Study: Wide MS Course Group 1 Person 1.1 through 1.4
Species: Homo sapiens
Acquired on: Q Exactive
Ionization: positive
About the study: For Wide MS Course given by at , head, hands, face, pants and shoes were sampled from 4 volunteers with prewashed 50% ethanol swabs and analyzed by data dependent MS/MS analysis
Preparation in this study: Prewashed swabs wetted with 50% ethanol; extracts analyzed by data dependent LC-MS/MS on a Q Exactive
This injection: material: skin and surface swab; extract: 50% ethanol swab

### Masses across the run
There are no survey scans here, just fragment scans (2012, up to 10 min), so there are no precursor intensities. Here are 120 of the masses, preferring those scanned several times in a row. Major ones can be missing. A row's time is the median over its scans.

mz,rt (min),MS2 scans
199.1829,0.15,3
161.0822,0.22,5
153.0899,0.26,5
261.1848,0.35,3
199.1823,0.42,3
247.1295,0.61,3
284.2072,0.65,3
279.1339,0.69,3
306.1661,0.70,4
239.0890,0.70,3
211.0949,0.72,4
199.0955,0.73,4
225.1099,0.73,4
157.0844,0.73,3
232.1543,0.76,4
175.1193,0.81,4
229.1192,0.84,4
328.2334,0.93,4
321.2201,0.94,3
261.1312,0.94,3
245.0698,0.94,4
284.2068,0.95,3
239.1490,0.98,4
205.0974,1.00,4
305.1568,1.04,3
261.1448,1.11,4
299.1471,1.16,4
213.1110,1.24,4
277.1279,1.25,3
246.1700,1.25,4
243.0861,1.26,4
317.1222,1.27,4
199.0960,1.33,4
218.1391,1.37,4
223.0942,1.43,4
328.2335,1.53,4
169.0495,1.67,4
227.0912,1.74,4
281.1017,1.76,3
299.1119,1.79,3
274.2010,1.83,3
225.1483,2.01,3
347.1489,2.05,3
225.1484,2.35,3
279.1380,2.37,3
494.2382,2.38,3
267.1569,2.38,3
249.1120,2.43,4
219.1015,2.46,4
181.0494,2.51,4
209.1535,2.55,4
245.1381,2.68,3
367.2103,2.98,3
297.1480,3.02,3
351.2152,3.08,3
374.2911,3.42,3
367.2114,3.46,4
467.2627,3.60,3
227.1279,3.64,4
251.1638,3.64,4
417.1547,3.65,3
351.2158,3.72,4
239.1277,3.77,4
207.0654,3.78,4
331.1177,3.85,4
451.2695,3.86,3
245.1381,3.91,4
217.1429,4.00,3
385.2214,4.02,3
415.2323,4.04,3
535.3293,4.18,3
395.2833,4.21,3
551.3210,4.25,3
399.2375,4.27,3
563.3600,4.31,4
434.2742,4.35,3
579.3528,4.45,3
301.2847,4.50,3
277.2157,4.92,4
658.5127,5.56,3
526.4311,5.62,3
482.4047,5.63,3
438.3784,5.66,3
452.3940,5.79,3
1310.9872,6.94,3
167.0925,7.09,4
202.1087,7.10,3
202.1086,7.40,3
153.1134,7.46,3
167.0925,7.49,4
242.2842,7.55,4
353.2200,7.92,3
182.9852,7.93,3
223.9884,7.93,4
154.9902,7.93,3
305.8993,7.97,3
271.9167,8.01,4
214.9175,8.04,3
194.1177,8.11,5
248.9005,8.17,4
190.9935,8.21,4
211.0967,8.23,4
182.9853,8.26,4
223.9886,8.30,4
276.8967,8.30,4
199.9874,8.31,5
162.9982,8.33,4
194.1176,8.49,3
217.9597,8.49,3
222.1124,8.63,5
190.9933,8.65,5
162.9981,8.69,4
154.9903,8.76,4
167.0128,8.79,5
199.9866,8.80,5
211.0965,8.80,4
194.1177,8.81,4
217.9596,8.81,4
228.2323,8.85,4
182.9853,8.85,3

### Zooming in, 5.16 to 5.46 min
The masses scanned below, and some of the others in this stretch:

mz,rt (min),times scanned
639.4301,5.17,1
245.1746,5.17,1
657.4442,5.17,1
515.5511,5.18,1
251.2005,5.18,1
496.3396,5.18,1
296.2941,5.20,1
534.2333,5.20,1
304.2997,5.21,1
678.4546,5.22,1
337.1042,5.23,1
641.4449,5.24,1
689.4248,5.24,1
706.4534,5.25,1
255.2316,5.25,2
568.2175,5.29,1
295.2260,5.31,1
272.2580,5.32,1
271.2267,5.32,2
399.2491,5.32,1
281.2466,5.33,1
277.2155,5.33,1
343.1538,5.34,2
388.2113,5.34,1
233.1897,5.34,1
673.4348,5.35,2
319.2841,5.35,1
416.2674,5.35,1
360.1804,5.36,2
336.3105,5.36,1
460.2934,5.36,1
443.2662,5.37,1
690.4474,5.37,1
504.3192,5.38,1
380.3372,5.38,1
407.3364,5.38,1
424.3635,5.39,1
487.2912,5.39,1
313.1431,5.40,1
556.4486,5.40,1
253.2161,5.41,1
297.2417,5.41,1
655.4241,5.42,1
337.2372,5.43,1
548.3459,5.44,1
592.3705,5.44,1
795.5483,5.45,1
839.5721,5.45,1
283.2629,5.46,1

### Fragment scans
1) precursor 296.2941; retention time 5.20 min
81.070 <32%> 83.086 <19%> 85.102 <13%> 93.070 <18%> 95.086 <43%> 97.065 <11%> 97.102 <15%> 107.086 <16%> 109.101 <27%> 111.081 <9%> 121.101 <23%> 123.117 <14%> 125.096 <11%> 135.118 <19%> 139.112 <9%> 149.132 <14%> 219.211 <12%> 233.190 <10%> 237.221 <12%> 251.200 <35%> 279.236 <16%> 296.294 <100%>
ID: Precursor loses C3H9N to 237.221. By mass alone: 139.112 C9H15O+, 123.117 C9H15+, 111.081 C7H11O+, 109.101 C8H13+, 97.102 C7H13+, 97.065 C6H9O+, 95.086 C7H11+, 93.070 C7H9+, 85.102 C6H13+, 83.086 C6H11+, 81.070 C6H9+.

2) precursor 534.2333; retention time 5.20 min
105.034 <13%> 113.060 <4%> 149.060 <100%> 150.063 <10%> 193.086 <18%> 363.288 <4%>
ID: Ion C27H36NO10+, likely [M+NH4]+ of C27H32O10; structure open. (p = 0.91). Class: Benzene and substituted derivatives.
Structure candidates for C27H32O10 [M+NH4]+, most likely first: O=C(CCCC(=O)OCCOCCOC(=O)c1ccccc1)OCCOCCOC(=O)c1ccccc1 (in silico) (0.17); CC(CC(=O)OCCOCCOC(=O)c1ccccc1)C(=O)OCCOCCOC(=O)c1ccccc1 (in silico) (0.03); other (0.80)
Assigned peaks: m/z 105.034 C7H5O+; m/z 113.060 C6H9O2+; m/z 149.060 C9H9O2+; m/z 193.086 C11H13O3+

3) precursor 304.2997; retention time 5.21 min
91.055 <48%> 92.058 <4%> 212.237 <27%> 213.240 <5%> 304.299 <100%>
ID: The ion is C21H38N+. (p = 1.00). Class: Benzene and substituted derivatives.
Assigned peaks: m/z 91.055 C7H7+; m/z 212.237 C14H30N+ (C7H8 lost); m/z 304.299 precursor

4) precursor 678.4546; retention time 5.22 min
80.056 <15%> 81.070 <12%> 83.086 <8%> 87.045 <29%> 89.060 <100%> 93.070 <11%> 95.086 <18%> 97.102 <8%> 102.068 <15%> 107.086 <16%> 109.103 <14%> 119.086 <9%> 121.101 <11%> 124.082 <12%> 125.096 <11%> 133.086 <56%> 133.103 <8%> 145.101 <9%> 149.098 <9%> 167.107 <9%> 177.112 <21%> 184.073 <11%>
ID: By mass alone: 145.101 C11H13+, 133.086 C6H13O3+, 119.086 C9H11+, 107.086 C8H11+, 97.102 C7H13+, 95.086 C7H11+, 93.070 C7H9+, 89.060 C4H9O2+, 87.045 C4H7O2+, 83.086 C6H11+, 81.070 C6H9+. Commonly read as 133.086 (polyethylene glycol unit), 89.060 (polyethylene glycol unit), though other structures fit. Candidate ion formulas, none certain: C38H64NO9+, score 0.17.

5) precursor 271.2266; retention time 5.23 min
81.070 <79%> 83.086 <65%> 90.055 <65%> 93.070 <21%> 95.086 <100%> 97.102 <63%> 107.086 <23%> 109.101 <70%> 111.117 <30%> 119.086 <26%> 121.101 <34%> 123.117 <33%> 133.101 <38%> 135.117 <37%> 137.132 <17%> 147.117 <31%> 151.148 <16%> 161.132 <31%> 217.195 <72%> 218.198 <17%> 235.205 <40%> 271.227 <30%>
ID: Ion C16H31O3+, likely [M+H]+ of C16H30O3; structure open. (p = 0.93).
Assigned peaks: m/z 81.070 C6H9+; m/z 83.086 C6H11+; m/z 93.070 C7H9+; m/z 95.086 C7H11+; m/z 97.102 C7H13+; m/z 107.086 C8H11+; m/z 109.101 C8H13+; m/z 111.117 C8H15+; m/z 119.086 C9H11+; m/z 123.117 C9H15+; m/z 133.101 C10H13+; m/z 135.117 C10H15+; m/z 137.132 C10H17+; m/z 147.117 C11H15+; m/z 151.148 C11H19+; m/z 217.195 C16H25+ (3 H2O lost); m/z 235.205 C16H27O+ (2 H2O lost); m/z 271.227 precursor

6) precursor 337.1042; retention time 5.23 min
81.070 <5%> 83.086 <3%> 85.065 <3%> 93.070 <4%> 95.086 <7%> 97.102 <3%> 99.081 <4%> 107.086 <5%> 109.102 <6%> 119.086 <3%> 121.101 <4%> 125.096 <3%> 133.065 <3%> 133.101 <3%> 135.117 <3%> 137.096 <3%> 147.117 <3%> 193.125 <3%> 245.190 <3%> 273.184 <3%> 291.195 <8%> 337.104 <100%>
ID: Ion formula probably C18H18NaO5+. (p = 0.53).
Assigned peaks: m/z 81.070 C6H9+; m/z 83.086 C6H11+; m/z 85.065 C5H9O+; m/z 93.070 C7H9+; m/z 95.086 C7H11+; m/z 97.102 C7H13+; m/z 99.081 C6H11O+; m/z 107.086 C8H11+; m/z 109.102 C8H13+; m/z 119.086 C9H11+; m/z 133.065 C9H9O+; m/z 133.101 C10H13+; m/z 135.117 C10H15+; m/z 137.096 C9H13O+; m/z 147.117 C11H15+; m/z 337.104 precursor

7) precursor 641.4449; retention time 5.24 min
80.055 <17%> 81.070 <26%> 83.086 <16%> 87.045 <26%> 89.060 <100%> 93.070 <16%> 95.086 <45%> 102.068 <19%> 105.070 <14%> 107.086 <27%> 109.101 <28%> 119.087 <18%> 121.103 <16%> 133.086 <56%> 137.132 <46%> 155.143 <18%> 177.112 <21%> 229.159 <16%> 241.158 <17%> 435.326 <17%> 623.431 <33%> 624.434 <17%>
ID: [M+H]+ of C32H64O12; a weak lead is CCCCCCCCCCCC(=O)OCCOCCOCCOCCOCCOCCOCCOCCOCCOCCO or something close to it. A better scan would help confirm this. (p = 0.57).
Assigned peaks: m/z 81.070 C6H9+; m/z 83.086 C6H11+; m/z 87.045 C4H7O2+; m/z 89.060 C4H9O2+; m/z 93.070 C7H9+; m/z 95.086 C7H11+; m/z 105.070 C8H9+; m/z 107.086 C8H11+; m/z 109.101 C8H13+; m/z 133.086 C6H13O3+; m/z 137.132 C10H17+; m/z 155.143 C10H19O+; m/z 177.112 C8H17O4+; m/z 229.159 C16H21O+; m/z 241.158 C17H21O+

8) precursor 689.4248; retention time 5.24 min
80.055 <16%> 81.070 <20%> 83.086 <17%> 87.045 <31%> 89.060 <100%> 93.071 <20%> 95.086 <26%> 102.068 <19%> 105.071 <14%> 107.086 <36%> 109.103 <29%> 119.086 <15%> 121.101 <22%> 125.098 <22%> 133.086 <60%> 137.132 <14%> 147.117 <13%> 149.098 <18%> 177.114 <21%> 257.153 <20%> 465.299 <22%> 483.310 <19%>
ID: Ion formula probably C34H61N2O12+. Another ion of the same compound would help confirm this. (p = 0.69).
Assigned peaks: m/z 81.070 C6H9+; m/z 83.086 C6H11+; m/z 87.045 C4H7O2+; m/z 89.060 C4H9O2+; m/z 95.086 C7H11+; m/z 107.086 C8H11+; m/z 119.086 C9H11+; m/z 133.086 C6H13O3+; m/z 137.132 C10H17+; m/z 147.117 C11H15+; m/z 177.114 C11H15NO+•; m/z 257.153 C17H21O2+

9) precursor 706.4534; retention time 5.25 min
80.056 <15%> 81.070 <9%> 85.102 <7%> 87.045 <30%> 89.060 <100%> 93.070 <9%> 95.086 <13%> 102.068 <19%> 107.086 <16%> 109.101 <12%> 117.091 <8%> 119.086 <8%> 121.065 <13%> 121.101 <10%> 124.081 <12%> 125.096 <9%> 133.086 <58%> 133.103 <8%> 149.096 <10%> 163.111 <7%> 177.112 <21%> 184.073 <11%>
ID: By mass alone: 133.086 C6H13O3+, 121.065 C8H9O+, 119.086 C9H11+, 117.091 C6H13O2+, 109.101 C8H13+, 107.086 C8H11+, 95.086 C7H11+, 93.070 C7H9+, 89.060 C4H9O2+, 87.045 C4H7O2+, 85.102 C6H13+, 81.070 C6H9+. Commonly read as 133.086 (polyethylene glycol unit), 89.060 (polyethylene glycol unit), though other structures fit. Candidate ion formulas, none certain: C39H64NO10+, score 0.39.

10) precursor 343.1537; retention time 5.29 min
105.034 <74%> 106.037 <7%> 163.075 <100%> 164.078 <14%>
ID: [M+H]+ of C20H22O5; best candidate, uncertain: Di(propylene glycol) dibenzoate, CC(COCC(C)OC(=O)c1ccccc1)OC(=O)c1ccccc1. (p = 0.61). Class: Benzene and substituted derivatives.
Structure candidates for C20H22O5 [M+H]+, most likely first: Di(propylene glycol) dibenzoate, CC(COCC(C)OC(=O)c1ccccc1)OC(=O)c1ccccc1 (0.61); 2-(2-benzoyloxypropoxy)propyl benzoate, CC(COC(=O)c1ccccc1)OCC(C)OC(=O)c1ccccc1 (0.11); 3-(3-benzoyloxypropoxy)propyl benzoate, O=C(OCCCOCCCOC(=O)c1ccccc1)c1ccccc1 (0.10); 2-(1-benzoyloxypropan-2-yloxy)propyl benzoate, CC(COC(=O)c1ccccc1)OC(C)COC(=O)c1ccccc1 (0.09); other (0.09)
Assigned peaks: m/z 105.034 C7H5O+; m/z 163.075 C10H11O2+

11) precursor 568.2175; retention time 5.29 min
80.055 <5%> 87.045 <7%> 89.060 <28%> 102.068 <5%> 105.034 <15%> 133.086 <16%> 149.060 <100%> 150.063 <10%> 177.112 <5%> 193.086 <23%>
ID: Ion C30H34NO10+, likely [M+NH4]+ of C30H30O10; structure open. (p = 0.88).
Structure candidates for C30H30O10 [M+NH4]+, most likely first: O=C(OCCOCCOC(=O)c1ccccc1C(=O)OCCOCCOC(=O)c1ccccc1)c1ccccc1 (in silico) (0.18); other (0.82)
Assigned peaks: m/z 87.045 C4H7O2+; m/z 89.060 C4H9O2+; m/z 105.034 C7H5O+; m/z 133.086 C6H13O3+; m/z 149.060 C9H9O2+; m/z 177.112 C8H17O4+; m/z 193.086 C11H13O3+

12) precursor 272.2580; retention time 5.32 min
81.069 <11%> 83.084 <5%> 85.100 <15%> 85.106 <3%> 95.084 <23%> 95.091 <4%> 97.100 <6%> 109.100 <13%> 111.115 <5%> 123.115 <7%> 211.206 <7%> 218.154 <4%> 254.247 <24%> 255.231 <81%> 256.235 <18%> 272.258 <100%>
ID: The ion is C16H34NO2+. A better scan would help confirm this. (p = 0.98).
Assigned peaks: m/z 211.206 C14H27O+ (C2H7NO lost); m/z 254.247 C16H32NO+ (H2O lost); m/z 255.231 C16H31O2+ (NH3 lost); m/z 272.258 precursor

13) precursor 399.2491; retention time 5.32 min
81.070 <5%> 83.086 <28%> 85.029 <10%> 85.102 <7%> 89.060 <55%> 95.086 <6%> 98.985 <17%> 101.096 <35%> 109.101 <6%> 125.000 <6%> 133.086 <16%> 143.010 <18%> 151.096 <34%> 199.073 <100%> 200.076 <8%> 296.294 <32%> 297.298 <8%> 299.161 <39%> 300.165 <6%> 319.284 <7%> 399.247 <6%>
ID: [M+H]+ of C18H39O7P; best candidate, uncertain: Tri(butoxyethyl)phosphate, CCCCOCCOP(=O)(OCCOCCCC)OCCOCCCC. (p = 0.58). Class: Organic phosphoric acids and derivatives.
Structure candidates for C18H39O7P [M+H]+, most likely first: Tri(butoxyethyl)phosphate, CCCCOCCOP(=O)(OCCOCCCC)OCCOCCCC (0.62); tris[1-(2-methylpropoxy)ethyl] phosphate, CC(C)COC(C)OP(=O)(OC(C)OCC(C)C)OC(C)OCC(C)C (0.03); other (0.35)
Assigned peaks: m/z 81.070 C6H9+; m/z 83.086 C6H11+; m/z 85.029 C4H5O2+; m/z 85.102 C6H13+; m/z 89.060 C4H9O2+; m/z 95.086 C7H11+; m/z 98.985 H4O4P+; m/z 101.096 C6H13O+; m/z 109.101 C8H13+; m/z 125.000 C2H6O4P+; m/z 133.086 C6H13O3+; m/z 143.010 C2H8O5P+; m/z 151.096 C6H15O4+; m/z 199.073 C6H16O5P+; m/z 299.161 C12H28O6P+; m/z 319.284 C18H39O4+ (HPO3 lost); m/z 399.247 precursor

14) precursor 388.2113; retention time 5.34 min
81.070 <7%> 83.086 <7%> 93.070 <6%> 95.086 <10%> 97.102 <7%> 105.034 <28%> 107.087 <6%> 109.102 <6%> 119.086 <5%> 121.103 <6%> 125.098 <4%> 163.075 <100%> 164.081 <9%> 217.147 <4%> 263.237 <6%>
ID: The ion is C22H30NO5+. (p = 0.98).
Assigned peaks: m/z 81.070 C6H9+; m/z 83.086 C6H11+; m/z 93.070 C7H9+; m/z 95.086 C7H11+; m/z 97.102 C7H13+; m/z 105.034 C7H5O+; m/z 109.102 C8H13+; m/z 119.086 C9H11+; m/z 163.075 C10H11O2+

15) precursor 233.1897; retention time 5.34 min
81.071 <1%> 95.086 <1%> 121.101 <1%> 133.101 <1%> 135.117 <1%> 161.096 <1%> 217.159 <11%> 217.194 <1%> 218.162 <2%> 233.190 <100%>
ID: Ion formula probably C16H25O+. (p = 0.89).
Assigned peaks: m/z 81.071 C6H9+; m/z 95.086 C7H11+; m/z 133.101 C10H13+; m/z 135.117 C10H15+ (C6H10O lost); m/z 161.096 C11H13O+ (C5H12 lost); m/z 217.159 C15H21O+ (CH4 lost); m/z 233.190 precursor

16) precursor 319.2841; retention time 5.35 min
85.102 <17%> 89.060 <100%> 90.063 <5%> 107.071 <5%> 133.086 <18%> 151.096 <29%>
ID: [M+H]+ of C18H38O4. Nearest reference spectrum Triethylene Glycol Monododecyl Ether, CCCCCCCCCCCCOCCOCCOCCO; the fit is partial, so an isomer is as likely. Chain, branch and double-bond positions are not determined.
Assigned peaks: m/z 85.102 C6H13+; m/z 107.071 C4H11O3+; m/z 151.096 C6H15O4+

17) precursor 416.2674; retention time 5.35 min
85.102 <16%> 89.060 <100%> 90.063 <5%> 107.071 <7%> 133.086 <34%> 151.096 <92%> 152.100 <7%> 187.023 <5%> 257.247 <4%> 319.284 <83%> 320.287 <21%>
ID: [M+NH4]+ of C18H38O7S; probably 2-[2-(2-dodecoxyethoxy)ethoxy]ethyl hydrogen sulfate, CCCCCCCCCCCCOCCOCCOCCOS(=O)(=O)O or a near isomer. (p = 0.70). Class: Organic sulfuric acids and derivatives.
Assigned peaks: m/z 85.102 C6H13+; m/z 89.060 C4H9O2+; m/z 107.071 C4H11O3+; m/z 133.086 C6H13O3+; m/z 151.096 C6H15O4+; m/z 257.247 C16H33O2+; m/z 319.284 C18H39O4+ (H3NO3S lost)

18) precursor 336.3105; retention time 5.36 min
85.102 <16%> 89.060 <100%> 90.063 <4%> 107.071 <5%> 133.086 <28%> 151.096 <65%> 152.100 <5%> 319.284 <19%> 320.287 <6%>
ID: Comes out with scan 16, and together they fit one molecule, C18H38O4, as [M+H]+ there and [M+NH4]+ here. [M+NH4]+ of C18H38O4; a weak lead is Triethylene Glycol Monododecyl Ether, CCCCCCCCCCCCOCCOCCOCCO or something close to it. (p = 0.69). Class: Organooxygen compounds.
Assigned peaks: m/z 85.102 C6H13+; m/z 107.071 C4H11O3+; m/z 151.096 C6H15O4+; m/z 319.284 C18H39O4+ (NH3 lost)

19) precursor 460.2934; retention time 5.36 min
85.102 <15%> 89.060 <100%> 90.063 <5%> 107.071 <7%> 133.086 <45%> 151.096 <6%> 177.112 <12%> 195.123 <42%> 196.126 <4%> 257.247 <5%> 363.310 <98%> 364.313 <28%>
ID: [M+NH4]+ of C20H42O8S; probably CCCCCCCCCCCCOCCOCCOCCOCCOS(=O)(=O)O or a near isomer. (p = 0.75). Class: Organic sulfuric acids and derivatives.
Assigned peaks: m/z 85.102 C6H13+; m/z 89.060 C4H9O2+; m/z 107.071 C4H11O3+; m/z 133.086 C6H13O3+; m/z 151.096 C6H15O4+; m/z 177.112 C8H17O4+; m/z 195.123 C8H19O5+; m/z 257.247 C16H33O2+; m/z 363.310 C20H43O5+ (H3NO3S lost)

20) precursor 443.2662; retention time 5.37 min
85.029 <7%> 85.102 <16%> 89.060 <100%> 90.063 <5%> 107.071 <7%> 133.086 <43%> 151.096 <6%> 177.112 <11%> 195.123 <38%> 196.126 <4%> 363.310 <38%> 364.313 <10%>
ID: Elutes with scan 19, and the two masses fit one molecule, C20H42O8S, as [M+NH4]+ there and [M+H]+ here. [M+H]+ of C20H42O8S; probably CCCCCCCCCCCCOCCOCCOCCOCCOS(=O)(=O)O or a near isomer. (p = 0.73). Class: Organic sulfuric acids and derivatives.
Assigned peaks: m/z 85.029 C4H5O2+; m/z 85.102 C6H13+; m/z 89.060 C4H9O2+; m/z 107.071 C4H11O3+; m/z 133.086 C6H13O3+; m/z 151.096 C6H15O4+; m/z 177.112 C8H17O4+; m/z 195.123 C8H19O5+; m/z 363.310 C20H43O5+ (SO3 lost)

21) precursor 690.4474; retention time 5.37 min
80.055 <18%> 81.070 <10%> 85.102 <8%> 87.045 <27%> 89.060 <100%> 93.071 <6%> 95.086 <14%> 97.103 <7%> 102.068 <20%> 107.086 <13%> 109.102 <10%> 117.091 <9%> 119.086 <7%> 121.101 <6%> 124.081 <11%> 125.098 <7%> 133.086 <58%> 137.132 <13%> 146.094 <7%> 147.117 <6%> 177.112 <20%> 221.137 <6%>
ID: By mass alone: 147.117 C11H15+, 137.132 C10H17+, 133.086 C6H13O3+, 119.086 C9H11+, 117.091 C6H13O2+, 109.102 C8H13+, 107.086 C8H11+, 95.086 C7H11+, 89.060 C4H9O2+, 87.045 C4H7O2+, 85.102 C6H13+, 81.070 C6H9+. Commonly read as 133.086 (polyethylene glycol unit), 89.060 (polyethylene glycol unit), though other structures fit.

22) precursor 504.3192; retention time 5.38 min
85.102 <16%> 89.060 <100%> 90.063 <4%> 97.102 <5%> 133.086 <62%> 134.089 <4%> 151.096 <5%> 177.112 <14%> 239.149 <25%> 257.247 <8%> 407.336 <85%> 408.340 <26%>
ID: [M+NH4]+ of C22H46O9S; probably C12-alkyl-5-ethoxy-sulfate, CCCCCCCCCCCCOCCOCCOCCOCCOCCOS(=O)(=O)O or a near isomer. (p = 0.74). Class: Organic sulfuric acids and derivatives.
Assigned peaks: m/z 85.102 C6H13+; m/z 89.060 C4H9O2+; m/z 97.102 C7H13+; m/z 133.086 C6H13O3+; m/z 151.096 C6H15O4+; m/z 177.112 C8H17O4+; m/z 239.149 C10H23O6+; m/z 257.247 C16H33O2+; m/z 407.336 C22H47O6+ (H3NO3S lost)

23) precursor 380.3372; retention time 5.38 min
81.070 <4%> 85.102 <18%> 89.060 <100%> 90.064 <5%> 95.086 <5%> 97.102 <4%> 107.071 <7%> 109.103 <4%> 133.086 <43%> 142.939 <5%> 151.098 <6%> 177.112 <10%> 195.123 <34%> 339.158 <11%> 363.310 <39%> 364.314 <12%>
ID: [M+NH4]+ of C20H42O5; probably 3,6,9,12-Tetraoxatetracosan-1-ol, CCCCCCCCCCCCOCCOCCOCCOCCO or a near isomer. (p = 0.80). Class: Organooxygen compounds.
Assigned peaks: m/z 81.070 C6H9+; m/z 85.102 C6H13+; m/z 95.086 C7H11+; m/z 97.102 C7H13+; m/z 107.071 C4H11O3+; m/z 195.123 C8H19O5+; m/z 363.310 C20H43O5+ (NH3 lost)

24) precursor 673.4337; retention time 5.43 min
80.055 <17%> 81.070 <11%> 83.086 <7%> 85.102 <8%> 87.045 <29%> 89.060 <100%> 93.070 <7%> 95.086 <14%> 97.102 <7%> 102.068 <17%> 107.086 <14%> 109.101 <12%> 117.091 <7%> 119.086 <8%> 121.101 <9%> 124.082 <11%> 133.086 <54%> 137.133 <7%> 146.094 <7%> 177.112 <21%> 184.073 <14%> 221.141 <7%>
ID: By mass alone: 137.133 C10H17+, 133.086 C6H13O3+, 119.086 C9H11+, 117.091 C6H13O2+, 109.101 C8H13+, 107.086 C8H11+, 97.102 C7H13+, 95.086 C7H11+, 93.070 C7H9+, 89.060 C4H9O2+, 87.045 C4H7O2+, 85.102 C6H13+, 83.086 C6H11+, 81.070 C6H9+. Commonly read as 133.086 (polyethylene glycol unit), 89.060 (polyethylene glycol unit), though other structures fit. Candidate ion formulas, none certain: C36H65O9S+, score 0.24.

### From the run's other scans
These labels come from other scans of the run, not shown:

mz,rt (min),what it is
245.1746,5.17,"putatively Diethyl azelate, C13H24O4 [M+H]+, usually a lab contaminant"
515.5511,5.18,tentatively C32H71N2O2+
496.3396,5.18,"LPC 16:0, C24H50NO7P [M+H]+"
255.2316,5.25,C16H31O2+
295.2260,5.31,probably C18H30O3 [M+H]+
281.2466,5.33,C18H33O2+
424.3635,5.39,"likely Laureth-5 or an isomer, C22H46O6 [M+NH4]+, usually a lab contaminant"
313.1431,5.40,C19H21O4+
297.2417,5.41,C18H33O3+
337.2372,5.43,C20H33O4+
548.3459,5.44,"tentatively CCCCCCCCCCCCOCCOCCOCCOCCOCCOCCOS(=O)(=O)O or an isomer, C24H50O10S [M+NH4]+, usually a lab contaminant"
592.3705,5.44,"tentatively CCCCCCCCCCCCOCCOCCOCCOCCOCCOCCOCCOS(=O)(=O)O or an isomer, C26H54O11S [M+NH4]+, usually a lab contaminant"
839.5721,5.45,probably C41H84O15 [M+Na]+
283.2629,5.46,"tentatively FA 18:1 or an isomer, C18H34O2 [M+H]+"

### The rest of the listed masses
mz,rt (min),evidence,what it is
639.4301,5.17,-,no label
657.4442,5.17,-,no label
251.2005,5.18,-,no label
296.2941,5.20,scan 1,no label
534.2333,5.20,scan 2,probably C27H32O10 [M+NH4]+
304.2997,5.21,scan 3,C21H38N+
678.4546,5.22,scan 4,no label
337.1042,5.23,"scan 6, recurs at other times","tentatively C18H18NaO5+ (perhaps background, or a peak's tail)"
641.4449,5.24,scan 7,"tentatively CCCCCCCCCCCC(=O)OCCOCCOCCOCCOCCOCCOCCOCCOCCOCCO or an isomer, C32H64O12 [M+H]+, usually a lab contaminant"
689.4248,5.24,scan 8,tentatively C34H61N2O12+
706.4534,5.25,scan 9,no label
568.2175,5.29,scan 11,probably C30H30O10 [M+NH4]+
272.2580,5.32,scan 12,probably C16H34NO2+
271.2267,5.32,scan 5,probably C16H30O3 [M+H]+
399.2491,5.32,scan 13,"tentatively Tri(butoxyethyl)phosphate, C18H39O7P [M+H]+, usually a lab contaminant"
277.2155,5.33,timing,probably [M+H-H2O]+ of the molecule that gives 295.2260 (C18H30O3)
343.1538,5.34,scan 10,"tentatively Di(propylene glycol) dibenzoate, C20H22O5 [M+H]+, usually a lab contaminant"
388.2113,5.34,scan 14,C22H30NO5+
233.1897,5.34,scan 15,tentatively C16H25O+
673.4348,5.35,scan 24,no label
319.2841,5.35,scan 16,"tentatively Triethylene Glycol Monododecyl Ether or an isomer, C18H38O4 [M+H]+, usually a lab contaminant"
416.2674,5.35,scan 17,"likely 2-[2-(2-dodecoxyethoxy)ethoxy]ethyl hydrogen sulfate or an isomer, C18H38O7S [M+NH4]+, usually a lab contaminant"
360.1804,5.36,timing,"probably [M+NH4]+ of the molecule that gives 343.1538 (tentatively Di(propylene glycol) dibenzoate), usually a lab contaminant"
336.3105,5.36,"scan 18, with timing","probably [M+NH4]+ of the molecule that gives 319.2841 (tentatively Triethylene Glycol Monododecyl Ether or an isomer), usually a lab contaminant"
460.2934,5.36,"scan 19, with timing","probably [M+NH4]+ of the molecule that gives 443.2662 (likely CCCCCCCCCCCCOCCOCCOCCOCCOS(=O)(=O)O or an isomer), usually a lab contaminant"
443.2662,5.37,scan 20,"likely CCCCCCCCCCCCOCCOCCOCCOCCOS(=O)(=O)O or an isomer, C20H42O8S [M+H]+, usually a lab contaminant"
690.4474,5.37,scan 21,no label
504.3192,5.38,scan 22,"likely C12-alkyl-5-ethoxy-sulfate or an isomer, C22H46O9S [M+NH4]+, usually a lab contaminant"
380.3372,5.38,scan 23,"likely 3,6,9,12-Tetraoxatetracosan-1-ol or an isomer, C20H42O5 [M+NH4]+, usually a lab contaminant"
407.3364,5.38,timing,"probably [M+H]+ of the molecule that gives 424.3635 (likely Laureth-5 or an isomer), usually a lab contaminant"
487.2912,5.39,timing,"probably [M+H]+ of the molecule that gives 504.3192 (likely C12-alkyl-5-ethoxy-sulfate or an isomer), usually a lab contaminant"
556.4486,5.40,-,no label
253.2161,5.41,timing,probably [M+H-H2O]+ of the molecule that gives 271.2267 (C16H30O3)
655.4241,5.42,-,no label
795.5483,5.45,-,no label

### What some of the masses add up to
- At 5.31 min, 2 masses probably come from one molecule, C18H30O3: 295.2260 [M+H]+ and 277.2155 [M+H-H2O]+.
- At 5.32 min, 2 masses probably come from one molecule, C16H30O3: 271.2267 [M+H]+ and 253.2161 [M+H-H2O]+.
- At 5.34 min, 2 masses probably come from one molecule, tentatively Di(propylene glycol) dibenzoate (C20H22O5), usually a lab contaminant: 343.1538 [M+H]+ and 360.1804 [M+NH4]+.
- At 5.35 min, 2 masses probably come from one molecule, tentatively Triethylene Glycol Monododecyl Ether or an isomer (C18H38O4), usually a lab contaminant: 319.2841 [M+H]+ and 336.3105 [M+NH4]+.
- At 5.37 min, 2 masses probably come from one molecule, likely CCCCCCCCCCCCOCCOCCOCCOCCOS(=O)(=O)O or an isomer (C20H42O8S), usually a lab contaminant: 443.2662 [M+H]+ and 460.2934 [M+NH4]+.
- At 5.38 min, 2 masses probably come from one molecule, likely C12-alkyl-5-ethoxy-sulfate or an isomer (C22H46O9S), usually a lab contaminant: 504.3192 [M+NH4]+ and 487.2912 [M+H]+.
- At 5.39 min, 2 masses probably come from one molecule, likely Laureth-5 or an isomer (C22H46O6), usually a lab contaminant: 424.3635 [M+NH4]+ and 407.3364 [M+H]+.